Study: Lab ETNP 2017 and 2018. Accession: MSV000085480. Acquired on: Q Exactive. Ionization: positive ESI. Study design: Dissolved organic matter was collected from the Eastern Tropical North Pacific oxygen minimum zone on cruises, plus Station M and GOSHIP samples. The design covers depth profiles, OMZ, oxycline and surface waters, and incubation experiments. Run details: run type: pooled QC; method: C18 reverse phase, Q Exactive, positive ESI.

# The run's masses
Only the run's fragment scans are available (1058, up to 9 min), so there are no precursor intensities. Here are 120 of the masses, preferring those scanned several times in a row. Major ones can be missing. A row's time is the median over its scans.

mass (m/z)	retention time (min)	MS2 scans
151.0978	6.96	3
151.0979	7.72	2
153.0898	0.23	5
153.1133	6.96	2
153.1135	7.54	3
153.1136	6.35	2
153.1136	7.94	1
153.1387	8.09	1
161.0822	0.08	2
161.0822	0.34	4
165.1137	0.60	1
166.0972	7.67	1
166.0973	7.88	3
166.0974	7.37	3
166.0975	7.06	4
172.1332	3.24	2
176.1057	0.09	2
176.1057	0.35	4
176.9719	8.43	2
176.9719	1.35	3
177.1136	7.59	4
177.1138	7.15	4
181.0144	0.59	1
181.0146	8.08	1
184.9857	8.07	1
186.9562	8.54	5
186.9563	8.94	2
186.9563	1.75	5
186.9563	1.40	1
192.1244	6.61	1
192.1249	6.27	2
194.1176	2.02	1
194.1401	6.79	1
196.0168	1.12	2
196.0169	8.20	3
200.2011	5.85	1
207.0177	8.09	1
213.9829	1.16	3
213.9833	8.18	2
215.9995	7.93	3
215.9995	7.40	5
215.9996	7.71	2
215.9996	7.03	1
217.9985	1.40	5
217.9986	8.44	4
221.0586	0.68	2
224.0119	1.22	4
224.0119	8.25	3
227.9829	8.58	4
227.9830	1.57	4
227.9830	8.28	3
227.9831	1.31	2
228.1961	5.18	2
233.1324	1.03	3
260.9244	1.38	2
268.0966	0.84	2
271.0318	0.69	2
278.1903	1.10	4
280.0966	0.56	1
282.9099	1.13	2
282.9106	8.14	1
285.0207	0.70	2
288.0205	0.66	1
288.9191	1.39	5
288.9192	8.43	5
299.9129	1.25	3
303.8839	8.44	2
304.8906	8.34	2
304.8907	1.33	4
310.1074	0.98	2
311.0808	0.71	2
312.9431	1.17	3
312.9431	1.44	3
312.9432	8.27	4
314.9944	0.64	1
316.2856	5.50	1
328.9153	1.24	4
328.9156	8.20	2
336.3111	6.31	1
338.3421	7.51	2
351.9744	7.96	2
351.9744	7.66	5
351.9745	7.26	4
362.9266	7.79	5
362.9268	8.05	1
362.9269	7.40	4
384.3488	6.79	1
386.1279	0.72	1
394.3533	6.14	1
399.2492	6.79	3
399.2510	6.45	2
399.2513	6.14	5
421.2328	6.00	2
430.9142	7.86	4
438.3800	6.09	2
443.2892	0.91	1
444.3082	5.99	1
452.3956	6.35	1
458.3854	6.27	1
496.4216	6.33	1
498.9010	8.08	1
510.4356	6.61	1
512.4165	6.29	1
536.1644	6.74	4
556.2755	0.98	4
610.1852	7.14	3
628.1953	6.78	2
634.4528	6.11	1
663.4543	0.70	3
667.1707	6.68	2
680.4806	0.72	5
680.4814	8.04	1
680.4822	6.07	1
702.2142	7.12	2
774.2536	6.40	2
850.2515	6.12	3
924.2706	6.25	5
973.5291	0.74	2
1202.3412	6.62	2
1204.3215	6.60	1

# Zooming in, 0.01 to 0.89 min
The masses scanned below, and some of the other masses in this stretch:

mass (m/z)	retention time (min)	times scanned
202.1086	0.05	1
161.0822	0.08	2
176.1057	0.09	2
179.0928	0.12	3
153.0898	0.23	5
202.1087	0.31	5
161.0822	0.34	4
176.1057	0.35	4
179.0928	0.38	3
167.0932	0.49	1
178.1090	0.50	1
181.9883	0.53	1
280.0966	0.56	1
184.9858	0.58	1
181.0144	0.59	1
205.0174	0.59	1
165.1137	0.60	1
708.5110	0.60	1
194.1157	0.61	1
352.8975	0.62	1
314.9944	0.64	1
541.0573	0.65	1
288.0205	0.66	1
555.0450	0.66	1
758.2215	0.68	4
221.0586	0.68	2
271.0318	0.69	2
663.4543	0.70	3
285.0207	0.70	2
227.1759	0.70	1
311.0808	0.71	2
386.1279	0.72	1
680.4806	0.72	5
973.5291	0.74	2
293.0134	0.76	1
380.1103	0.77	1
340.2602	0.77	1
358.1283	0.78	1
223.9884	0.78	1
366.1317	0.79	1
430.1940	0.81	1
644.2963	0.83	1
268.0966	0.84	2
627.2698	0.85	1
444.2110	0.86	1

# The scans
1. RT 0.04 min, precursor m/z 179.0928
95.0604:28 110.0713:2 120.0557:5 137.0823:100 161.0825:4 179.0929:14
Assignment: Composition C8H11N4O+; not identified further.
Peak assignments: 179.0929: C8H11N4O+ precursor; 137.0823: C6H9N4+ loss of C2H2O; 120.0557: C6H6N3+ loss of C2H5NO; 95.0604: C5H7N2+ loss of C3H4N2O

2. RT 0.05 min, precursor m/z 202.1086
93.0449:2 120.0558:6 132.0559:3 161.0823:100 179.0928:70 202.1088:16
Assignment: Composition C10H12N5+; not identified further.
Peak assignments: 202.1088: C10H12N5+ precursor; 161.0823: C8H9N4+ loss of C2H3N; 120.0558: C6H6N3+ loss of C4H6N2

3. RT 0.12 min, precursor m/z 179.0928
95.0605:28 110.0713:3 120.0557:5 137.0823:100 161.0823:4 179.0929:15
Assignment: Composition C8H11N4O+; not identified further.
Peak assignments: 179.0929: C8H11N4O+ precursor; 137.0823: C6H9N4+ loss of C2H2O; 120.0557: C6H6N3+ loss of C2H5NO; 95.0605: C5H7N2+ loss of C3H4N2O

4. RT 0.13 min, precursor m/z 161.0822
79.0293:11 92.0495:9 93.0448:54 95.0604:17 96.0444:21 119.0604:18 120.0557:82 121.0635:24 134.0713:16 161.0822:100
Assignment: Composition C8H9N4+; not identified further.
Peak assignments: 161.0822: C8H9N4+ precursor; 134.0713: C7H8N3+ loss of HCN; 121.0635: C6H7N3+•; 120.0557: C6H6N3+ loss of C2H3N; 119.0604: C7H7N2+ loss of CH2N2; 95.0604: C5H7N2+ loss of C3H2N2; 93.0448: C5H5N2+ loss of C3H4N2; 92.0495: C6H6N+ loss of C2H3N3; 79.0293: C4H3N2+ loss of C4H6N2

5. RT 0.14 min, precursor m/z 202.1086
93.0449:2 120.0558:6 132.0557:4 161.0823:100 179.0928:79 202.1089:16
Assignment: Composition C10H12N5+; not identified further.
Peak assignments: 202.1089: C10H12N5+ precursor; 161.0823: C8H9N4+ loss of C2H3N; 120.0558: C6H6N3+ loss of C4H6N2

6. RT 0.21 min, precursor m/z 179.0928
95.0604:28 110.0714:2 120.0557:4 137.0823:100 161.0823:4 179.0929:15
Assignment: Composition C8H11N4O+; not identified further.
Peak assignments: 179.0929: C8H11N4O+ precursor; 137.0823: C6H9N4+ loss of C2H2O; 120.0557: C6H6N3+ loss of C2H5NO; 95.0604: C5H7N2+ loss of C3H4N2O

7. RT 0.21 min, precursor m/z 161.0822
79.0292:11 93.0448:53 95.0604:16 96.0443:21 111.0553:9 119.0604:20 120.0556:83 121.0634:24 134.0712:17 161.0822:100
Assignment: Composition C8H9N4+; not identified further.
Peak assignments: 161.0822: C8H9N4+ precursor; 134.0712: C7H8N3+ loss of HCN; 121.0634: C6H7N3+•; 120.0556: C6H6N3+ loss of C2H3N; 119.0604: C7H7N2+ loss of CH2N2; 95.0604: C5H7N2+ loss of C3H2N2; 93.0448: C5H5N2+ loss of C3H4N2; 79.0292: C4H3N2+ loss of C4H6N2

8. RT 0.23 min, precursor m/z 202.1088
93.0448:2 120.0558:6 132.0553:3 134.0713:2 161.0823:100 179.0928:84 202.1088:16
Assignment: Composition C10H12N5+; not identified further.
Peak assignments: 202.1088: C10H12N5+ precursor; 161.0823: C8H9N4+ loss of C2H3N; 120.0558: C6H6N3+ loss of C4H6N2

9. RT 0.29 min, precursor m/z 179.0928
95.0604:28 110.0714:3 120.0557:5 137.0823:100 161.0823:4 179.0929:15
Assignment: Composition C8H11N4O+; not identified further.
Peak assignments: 179.0929: C8H11N4O+ precursor; 137.0823: C6H9N4+ loss of C2H2O; 120.0557: C6H6N3+ loss of C2H5NO; 95.0604: C5H7N2+ loss of C3H4N2O

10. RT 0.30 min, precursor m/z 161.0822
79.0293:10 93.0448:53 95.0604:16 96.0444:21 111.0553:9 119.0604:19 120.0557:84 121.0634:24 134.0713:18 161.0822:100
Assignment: Composition C8H9N4+; not identified further.
Peak assignments: 161.0822: C8H9N4+ precursor; 134.0713: C7H8N3+ loss of HCN; 121.0634: C6H7N3+•; 120.0557: C6H6N3+ loss of C2H3N; 119.0604: C7H7N2+ loss of CH2N2; 95.0604: C5H7N2+ loss of C3H2N2; 93.0448: C5H5N2+ loss of C3H4N2; 79.0293: C4H3N2+ loss of C4H6N2

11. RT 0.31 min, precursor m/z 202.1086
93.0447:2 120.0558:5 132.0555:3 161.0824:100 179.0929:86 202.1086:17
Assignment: Composition C10H12N5+; not identified further.
Peak assignments: 202.1086: C10H12N5+ precursor; 161.0824: C8H9N4+ loss of C2H3N; 120.0558: C6H6N3+ loss of C4H6N2

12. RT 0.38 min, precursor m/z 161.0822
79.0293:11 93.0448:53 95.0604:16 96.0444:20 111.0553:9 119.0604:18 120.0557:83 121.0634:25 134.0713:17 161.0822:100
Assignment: Composition C8H9N4+; not identified further.
Peak assignments: 161.0822: C8H9N4+ precursor; 134.0713: C7H8N3+ loss of HCN; 121.0634: C6H7N3+•; 120.0557: C6H6N3+ loss of C2H3N; 119.0604: C7H7N2+ loss of CH2N2; 95.0604: C5H7N2+ loss of C3H2N2; 93.0448: C5H5N2+ loss of C3H4N2; 79.0293: C4H3N2+ loss of C4H6N2

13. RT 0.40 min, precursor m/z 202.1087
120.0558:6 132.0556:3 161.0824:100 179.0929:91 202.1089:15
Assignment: Composition C10H12N5+; not identified further.
Peak assignments: 202.1089: C10H12N5+ precursor; 161.0824: C8H9N4+ loss of C2H3N; 120.0558: C6H6N3+ loss of C4H6N2

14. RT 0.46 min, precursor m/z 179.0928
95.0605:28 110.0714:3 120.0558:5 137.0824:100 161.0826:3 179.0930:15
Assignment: Composition C8H11N4O+; not identified further.
Peak assignments: 179.0930: C8H11N4O+ precursor; 137.0824: C6H9N4+ loss of C2H2O; 120.0558: C6H6N3+ loss of C2H5NO; 95.0605: C5H7N2+ loss of C3H4N2O

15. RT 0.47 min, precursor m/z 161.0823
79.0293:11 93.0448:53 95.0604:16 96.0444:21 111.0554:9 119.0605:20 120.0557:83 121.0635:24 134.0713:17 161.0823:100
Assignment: Composition C8H9N4+; not identified further.
Peak assignments: 161.0823: C8H9N4+ precursor; 134.0713: C7H8N3+ loss of HCN; 121.0635: C6H7N3+•; 120.0557: C6H6N3+ loss of C2H3N; 119.0605: C7H7N2+ loss of CH2N2; 95.0604: C5H7N2+ loss of C3H2N2; 93.0448: C5H5N2+ loss of C3H4N2; 79.0293: C4H3N2+ loss of C4H6N2

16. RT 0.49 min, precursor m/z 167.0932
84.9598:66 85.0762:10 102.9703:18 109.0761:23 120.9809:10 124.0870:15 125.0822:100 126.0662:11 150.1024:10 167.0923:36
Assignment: Best ion formula, uncertain: C7H11N4O+.
Peak assignments: 167.0923: C7H11N4O+ precursor; 126.0662: C5H8N3O+ loss of C2H3N; 125.0822: C5H9N4+ loss of C2H2O; 124.0870: C6H10N3+ loss of HNCO; 109.0761: C6H9N2+ loss of CH2N2O; 85.0762: C4H9N2+ loss of C3H2N2O
Ranked candidates for C7H10N4O [M+H]+: CC(=O)Nc1nnc(C)c(C)n1 (in silico) (0.07); CC(=O)Nc1nc(C)nc(C)n1 (in silico) (0.04); not listed (0.89)

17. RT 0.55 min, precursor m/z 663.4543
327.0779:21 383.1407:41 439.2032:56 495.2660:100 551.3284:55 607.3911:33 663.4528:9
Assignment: Tris(2,4-di-tert-butylphenyl)phosphate, C42H63O4P, [M+H]+, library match (level 2). SMILES CC(C)(C)c1ccc(OP(=O)(Oc2ccc(C(C)(C)C)cc2C(C)(C)C)Oc2ccc(C(C)(C)C)cc2C(C)(C)C)c(C(C)(C)C)c1 Isomers are not excluded.
Peak assignments: 663.4528: C42H64O4P+ precursor; 607.3911: C38H56O4P+ loss of C4H8; 551.3284: C34H48O4P+; 495.2660: C30H40O4P+; 439.2032: C26H32O4P+; 383.1407: C22H24O4P+

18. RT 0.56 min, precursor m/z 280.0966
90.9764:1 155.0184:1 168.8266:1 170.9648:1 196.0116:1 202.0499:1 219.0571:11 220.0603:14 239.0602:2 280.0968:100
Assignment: Reads as calcium adduct ion (CaC11H18N3O3+).

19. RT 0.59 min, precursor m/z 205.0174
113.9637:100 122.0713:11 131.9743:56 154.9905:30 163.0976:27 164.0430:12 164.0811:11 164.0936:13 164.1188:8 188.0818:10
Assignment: Reads as inorganic or metal-containing ion.

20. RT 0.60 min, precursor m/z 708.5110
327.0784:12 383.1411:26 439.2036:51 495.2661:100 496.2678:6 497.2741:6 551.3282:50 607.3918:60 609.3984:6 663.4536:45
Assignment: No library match. Ranked ion formulas (unconfirmed): C46H66N3O3+, score 0.18. Neutral losses: C2H7N to 663.4536.

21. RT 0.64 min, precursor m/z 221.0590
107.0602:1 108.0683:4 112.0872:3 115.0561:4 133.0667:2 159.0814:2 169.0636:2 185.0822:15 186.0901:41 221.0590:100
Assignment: C10H10ClN4+; most likely C10H9ClN4 as [M+H]+. No structure assigned.
Peak assignments: 221.0590: C10H10ClN4+ precursor; 186.0901: C10H10N4+•; 185.0822: C10H9N4+ loss of HCl; 108.0683: C6H8N2+•
Ranked candidates for C10H9ClN4 [M+H]+: 4-N-(6-chloropyridazin-3-yl)benzene-1,4-diamine, Nc1ccc(Nc2ccc(Cl)nn2)cc1 (0.20); 4-N-(5-chloropyrimidin-2-yl)benzene-1,4-diamine, Nc1ccc(Nc2ncc(Cl)cn2)cc1 (0.04); Nc1ccc(Nc2nccc(Cl)n2)cc1 (in silico) (0.03); not listed (0.73)

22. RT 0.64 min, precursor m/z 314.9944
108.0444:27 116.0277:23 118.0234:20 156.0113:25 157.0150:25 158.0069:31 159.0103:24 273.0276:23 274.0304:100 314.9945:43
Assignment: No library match. No confident formula.

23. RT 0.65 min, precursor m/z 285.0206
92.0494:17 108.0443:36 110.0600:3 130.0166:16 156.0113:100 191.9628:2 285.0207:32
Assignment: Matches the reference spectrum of Sulfachloropyridazine. Formula C10H9ClN4O2S, ion [M+H]+, structure Nc1ccc(S(=O)(=O)Nc2ccc(Cl)nn2)cc1.
Peak assignments: 285.0207: C10H10ClN4O2S+ precursor; 156.0113: C6H6NO2S+ from *S(=O)(=O)c1ccc(N)cc1; 130.0166: C4H5ClN3+ from *Nc1ccc(Cl)nn1; 110.0600: C6H8NO+; 108.0443: C6H6NO+; 92.0494: C6H6N+ from *c1ccc(N)cc1

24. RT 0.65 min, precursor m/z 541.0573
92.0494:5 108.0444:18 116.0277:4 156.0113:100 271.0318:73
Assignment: Possibly a dimer of the ion at 271.0318. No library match. No confident formula.

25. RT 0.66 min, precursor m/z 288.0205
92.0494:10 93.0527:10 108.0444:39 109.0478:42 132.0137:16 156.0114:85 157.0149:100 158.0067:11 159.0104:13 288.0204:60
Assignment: Composition C10H11ClN3O3S+; not identified further.
Peak assignments: 288.0204: C10H11ClN3O3S+ precursor; 159.0104: C6H7O3S+; 156.0114: C6H6NO2S+; 108.0444: C6H6NO+; 92.0494: C6H6N+

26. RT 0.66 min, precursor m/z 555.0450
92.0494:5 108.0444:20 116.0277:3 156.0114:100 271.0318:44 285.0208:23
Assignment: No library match. No confident formula.

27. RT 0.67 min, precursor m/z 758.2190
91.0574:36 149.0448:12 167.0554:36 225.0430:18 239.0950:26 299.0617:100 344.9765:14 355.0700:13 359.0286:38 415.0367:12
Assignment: Reads as siloxane background ion.

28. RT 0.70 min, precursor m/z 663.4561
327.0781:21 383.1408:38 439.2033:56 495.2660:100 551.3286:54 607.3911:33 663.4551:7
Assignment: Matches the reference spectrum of Tris(2,4-di-tert-butylphenyl)phosphate. Formula C42H63O4P, ion [M+H]+, structure c1(C(C)(C)C)ccc(OP(=O)(Oc2ccc(C(C)(C)C)cc2C(C)(C)C)Oc2ccc(C(C)(C)C)cc2C(C)(C)C)c(C(C)(C)C)c1. Regioisomers cannot be ruled out by MS2. Compound class: Organic acids and derivatives > Organic phosphoric acids and derivatives.
Peak assignments: 663.4551: C42H64O4P+ precursor; 607.3911: C38H56O4P+ loss of C4H8; 551.3286: C34H48O4P+; 495.2660: C30H40O4P+; 439.2033: C26H32O4P+; 383.1408: C22H24O4P+

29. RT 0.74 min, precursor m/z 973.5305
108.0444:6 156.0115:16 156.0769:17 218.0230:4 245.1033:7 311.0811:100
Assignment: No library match. No confident formula.

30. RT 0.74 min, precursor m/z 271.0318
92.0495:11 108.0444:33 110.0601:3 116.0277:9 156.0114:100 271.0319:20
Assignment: [M+H]+ of sulfamethizole (C9H10N4O2S2); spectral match. Cc1nnc(NS(=O)(=O)c2ccc(N)cc2)s1 Isomers are not excluded. (Benzenoids > Benzene and substituted derivatives).
Peak assignments: 271.0319: C9H11N4O2S2+ precursor; 156.0114: C6H6NO2S+ from *S(=O)(=O)c1ccc(N)cc1; 116.0277: C3H6N3S+; 110.0601: C6H8NO+; 108.0444: C6H6NO+; 92.0495: C6H6N+ from *c1ccc(N)cc1

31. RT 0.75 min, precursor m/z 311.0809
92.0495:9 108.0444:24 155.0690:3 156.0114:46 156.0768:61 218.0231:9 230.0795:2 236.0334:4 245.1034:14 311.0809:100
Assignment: [M+H]+, C12H14N4O4S, COc1cc(NS(=O)(=O)c2ccc(N)cc2)nc(OC)n1, Sulfadimethoxine [level 2]. Class: Benzenoids > Benzene and substituted derivatives.
Peak assignments: 311.0809: C12H15N4O4S+ precursor; 245.1034: C12H13N4O2+ loss of H2O2S; 218.0231: C6H8N3O4S+ from *S(=O)(=O)Nc1cc(OC)nc(OC)n1; 156.0768: C6H10N3O2+ from *Nc1cc(OC)nc(OC)n1; 156.0114: C6H6NO2S+ from *S(=O)(=O)c1ccc(N)cc1; 108.0444: C6H6NO+; 92.0495: C6H6N+ from *c1ccc(N)cc1

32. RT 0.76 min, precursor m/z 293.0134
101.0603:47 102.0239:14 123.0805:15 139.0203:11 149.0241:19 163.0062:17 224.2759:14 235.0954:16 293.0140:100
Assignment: Comes out with scan 30, and together they fit one molecule, C9H10N4O2S2, as [M+H]+ there and [M+Na]+ here. [M+Na]+ of C9H10N4O2S2, probably sulfamethizole, Cc1nnc(NS(=O)(=O)c2ccc(N)cc2)s1. Likely class: Benzene and substituted derivatives. This ion alone may not settle the call.
Peak assignments: 293.0140: C9H10N4NaO2S2+ precursor; 163.0062: C6H6NNaOS+•; 139.0203: C5H5N3S+•; 101.0603: C5H9O2+

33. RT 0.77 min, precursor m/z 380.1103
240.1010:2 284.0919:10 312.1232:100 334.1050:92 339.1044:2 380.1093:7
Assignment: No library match. Ranked ion formulas (unconfirmed): C19H19NNaO6+, score 0.46. Neutral losses: CH2O2 to 334.1050.

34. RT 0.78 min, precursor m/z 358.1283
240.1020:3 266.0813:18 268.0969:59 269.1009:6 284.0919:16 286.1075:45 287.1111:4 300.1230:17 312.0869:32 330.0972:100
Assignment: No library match. Ranked ion formulas (unconfirmed): C19H20NO6+, score 0.89. If C19H20NO6+: fragment formulas: 330.0972 C17H16NO6+, 312.0869 C17H14NO5+, 300.1230 C17H18NO4+, 286.1075 C16H16NO4+, 284.0919 C16H14NO4+, 268.0969 C16H14NO3+, 266.0813 C16H12NO3+. Neutral losses: C2H4 to 330.0972, C2H6O to 312.0869.

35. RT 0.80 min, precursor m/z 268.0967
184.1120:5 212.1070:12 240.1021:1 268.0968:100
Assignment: Composition C16H14NO3+; not identified further. Likely class: Coumarins and derivatives.
Peak assignments: 268.0968: C16H14NO3+ precursor; 240.1021: C15H14NO2+ loss of CO; 212.1070: C14H14NO+ loss of C2O2; 184.1120: C13H14N+ loss of C3O3

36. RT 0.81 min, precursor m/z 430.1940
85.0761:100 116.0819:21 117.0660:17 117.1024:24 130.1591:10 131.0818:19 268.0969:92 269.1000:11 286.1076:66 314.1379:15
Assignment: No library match. No confident formula.

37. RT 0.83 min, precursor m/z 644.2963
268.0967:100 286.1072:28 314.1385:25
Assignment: Best ion formula, uncertain: C36H42N3O8+. This ion alone may not settle the call.
Peak assignments: 314.1385: C18H20NO4+; 286.1072: C16H16NO4+; 268.0967: C16H14NO3+

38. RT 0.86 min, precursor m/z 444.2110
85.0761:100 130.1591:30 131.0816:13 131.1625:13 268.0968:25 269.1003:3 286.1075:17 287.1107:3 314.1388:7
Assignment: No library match. No confident formula.

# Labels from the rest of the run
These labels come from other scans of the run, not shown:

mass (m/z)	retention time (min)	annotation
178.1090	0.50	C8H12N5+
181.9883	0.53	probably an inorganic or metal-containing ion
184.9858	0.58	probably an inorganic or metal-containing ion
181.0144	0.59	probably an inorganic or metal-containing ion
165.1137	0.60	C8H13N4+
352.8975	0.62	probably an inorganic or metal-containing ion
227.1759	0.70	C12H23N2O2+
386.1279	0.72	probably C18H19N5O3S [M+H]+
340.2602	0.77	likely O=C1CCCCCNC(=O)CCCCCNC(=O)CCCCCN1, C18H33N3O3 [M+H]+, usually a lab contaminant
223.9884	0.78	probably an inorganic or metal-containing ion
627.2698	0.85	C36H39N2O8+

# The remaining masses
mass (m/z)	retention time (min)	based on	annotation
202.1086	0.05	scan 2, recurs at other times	C10H12N5+ (perhaps background, or a peak's tail)
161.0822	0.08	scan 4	C8H9N4+
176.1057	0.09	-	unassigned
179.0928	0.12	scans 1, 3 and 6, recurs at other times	C8H11N4O+ (perhaps background, or a peak's tail)
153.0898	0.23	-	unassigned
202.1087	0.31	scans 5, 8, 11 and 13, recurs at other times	C10H12N5+ (perhaps background, or a peak's tail)
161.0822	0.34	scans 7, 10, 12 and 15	C8H9N4+
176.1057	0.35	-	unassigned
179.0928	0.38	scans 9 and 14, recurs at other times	C8H11N4O+ (perhaps background, or a peak's tail)
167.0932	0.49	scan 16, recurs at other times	tentatively C7H11N4O+ (perhaps background, or a peak's tail)
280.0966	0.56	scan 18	probably a calcium adduct ion
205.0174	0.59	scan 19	probably an inorganic or metal-containing ion
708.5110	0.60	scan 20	unassigned
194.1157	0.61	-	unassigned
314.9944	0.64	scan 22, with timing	probably [M+2Na-H]+ of the molecule that gives 271.0318 (putatively sulfamethizole), often an added standard
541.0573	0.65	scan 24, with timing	probably [2M+H]+ of the molecule that gives 271.0318 (putatively sulfamethizole), often an added standard
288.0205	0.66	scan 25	C10H11ClN3O3S+
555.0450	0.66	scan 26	unassigned
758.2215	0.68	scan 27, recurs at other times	probably a siloxane background ion (perhaps background, or a peak's tail)
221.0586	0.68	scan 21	probably C10H9ClN4 [M+H]+
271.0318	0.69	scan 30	putatively sulfamethizole, C9H10N4O2S2 [M+H]+, often an added standard
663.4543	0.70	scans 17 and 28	putatively Tris(2,4-di-tert-butylphenyl)phosphate, C42H63O4P [M+H]+, usually a lab contaminant
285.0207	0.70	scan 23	putatively Sulfachloropyridazine, C10H9ClN4O2S [M+H]+, often an added standard
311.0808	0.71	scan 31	putatively Sulfadimethoxine, C12H14N4O4S [M+H]+, often an added standard
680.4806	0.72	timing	probably [M+NH4]+ of the molecule that gives 663.4543 (putatively Tris(2,4-di-tert-butylphenyl)phosphate), usually a lab contaminant
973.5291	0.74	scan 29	unassigned
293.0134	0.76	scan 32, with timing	probably [M+Na]+ of the molecule that gives 271.0318 (putatively sulfamethizole), often an added standard
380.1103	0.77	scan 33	unassigned
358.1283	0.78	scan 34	unassigned
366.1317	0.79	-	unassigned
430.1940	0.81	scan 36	unassigned
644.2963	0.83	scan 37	tentatively C36H42N3O8+
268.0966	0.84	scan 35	C16H14NO3+
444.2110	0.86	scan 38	unassigned

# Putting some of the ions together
- At 0.69 min, 4 masses probably come from one molecule, putatively sulfamethizole (C9H10N4O2S2), often an added standard: 271.0318 [M+H]+, 293.0134 [M+Na]+, 314.9944 [M+2Na-H]+ and 541.0573 [2M+H]+.
- At 0.70 min, 2 masses probably come from one molecule, putatively Tris(2,4-di-tert-butylphenyl)phosphate (C42H63O4P), usually a lab contaminant: 663.4543 [M+H]+ and 680.4806 [M+NH4]+.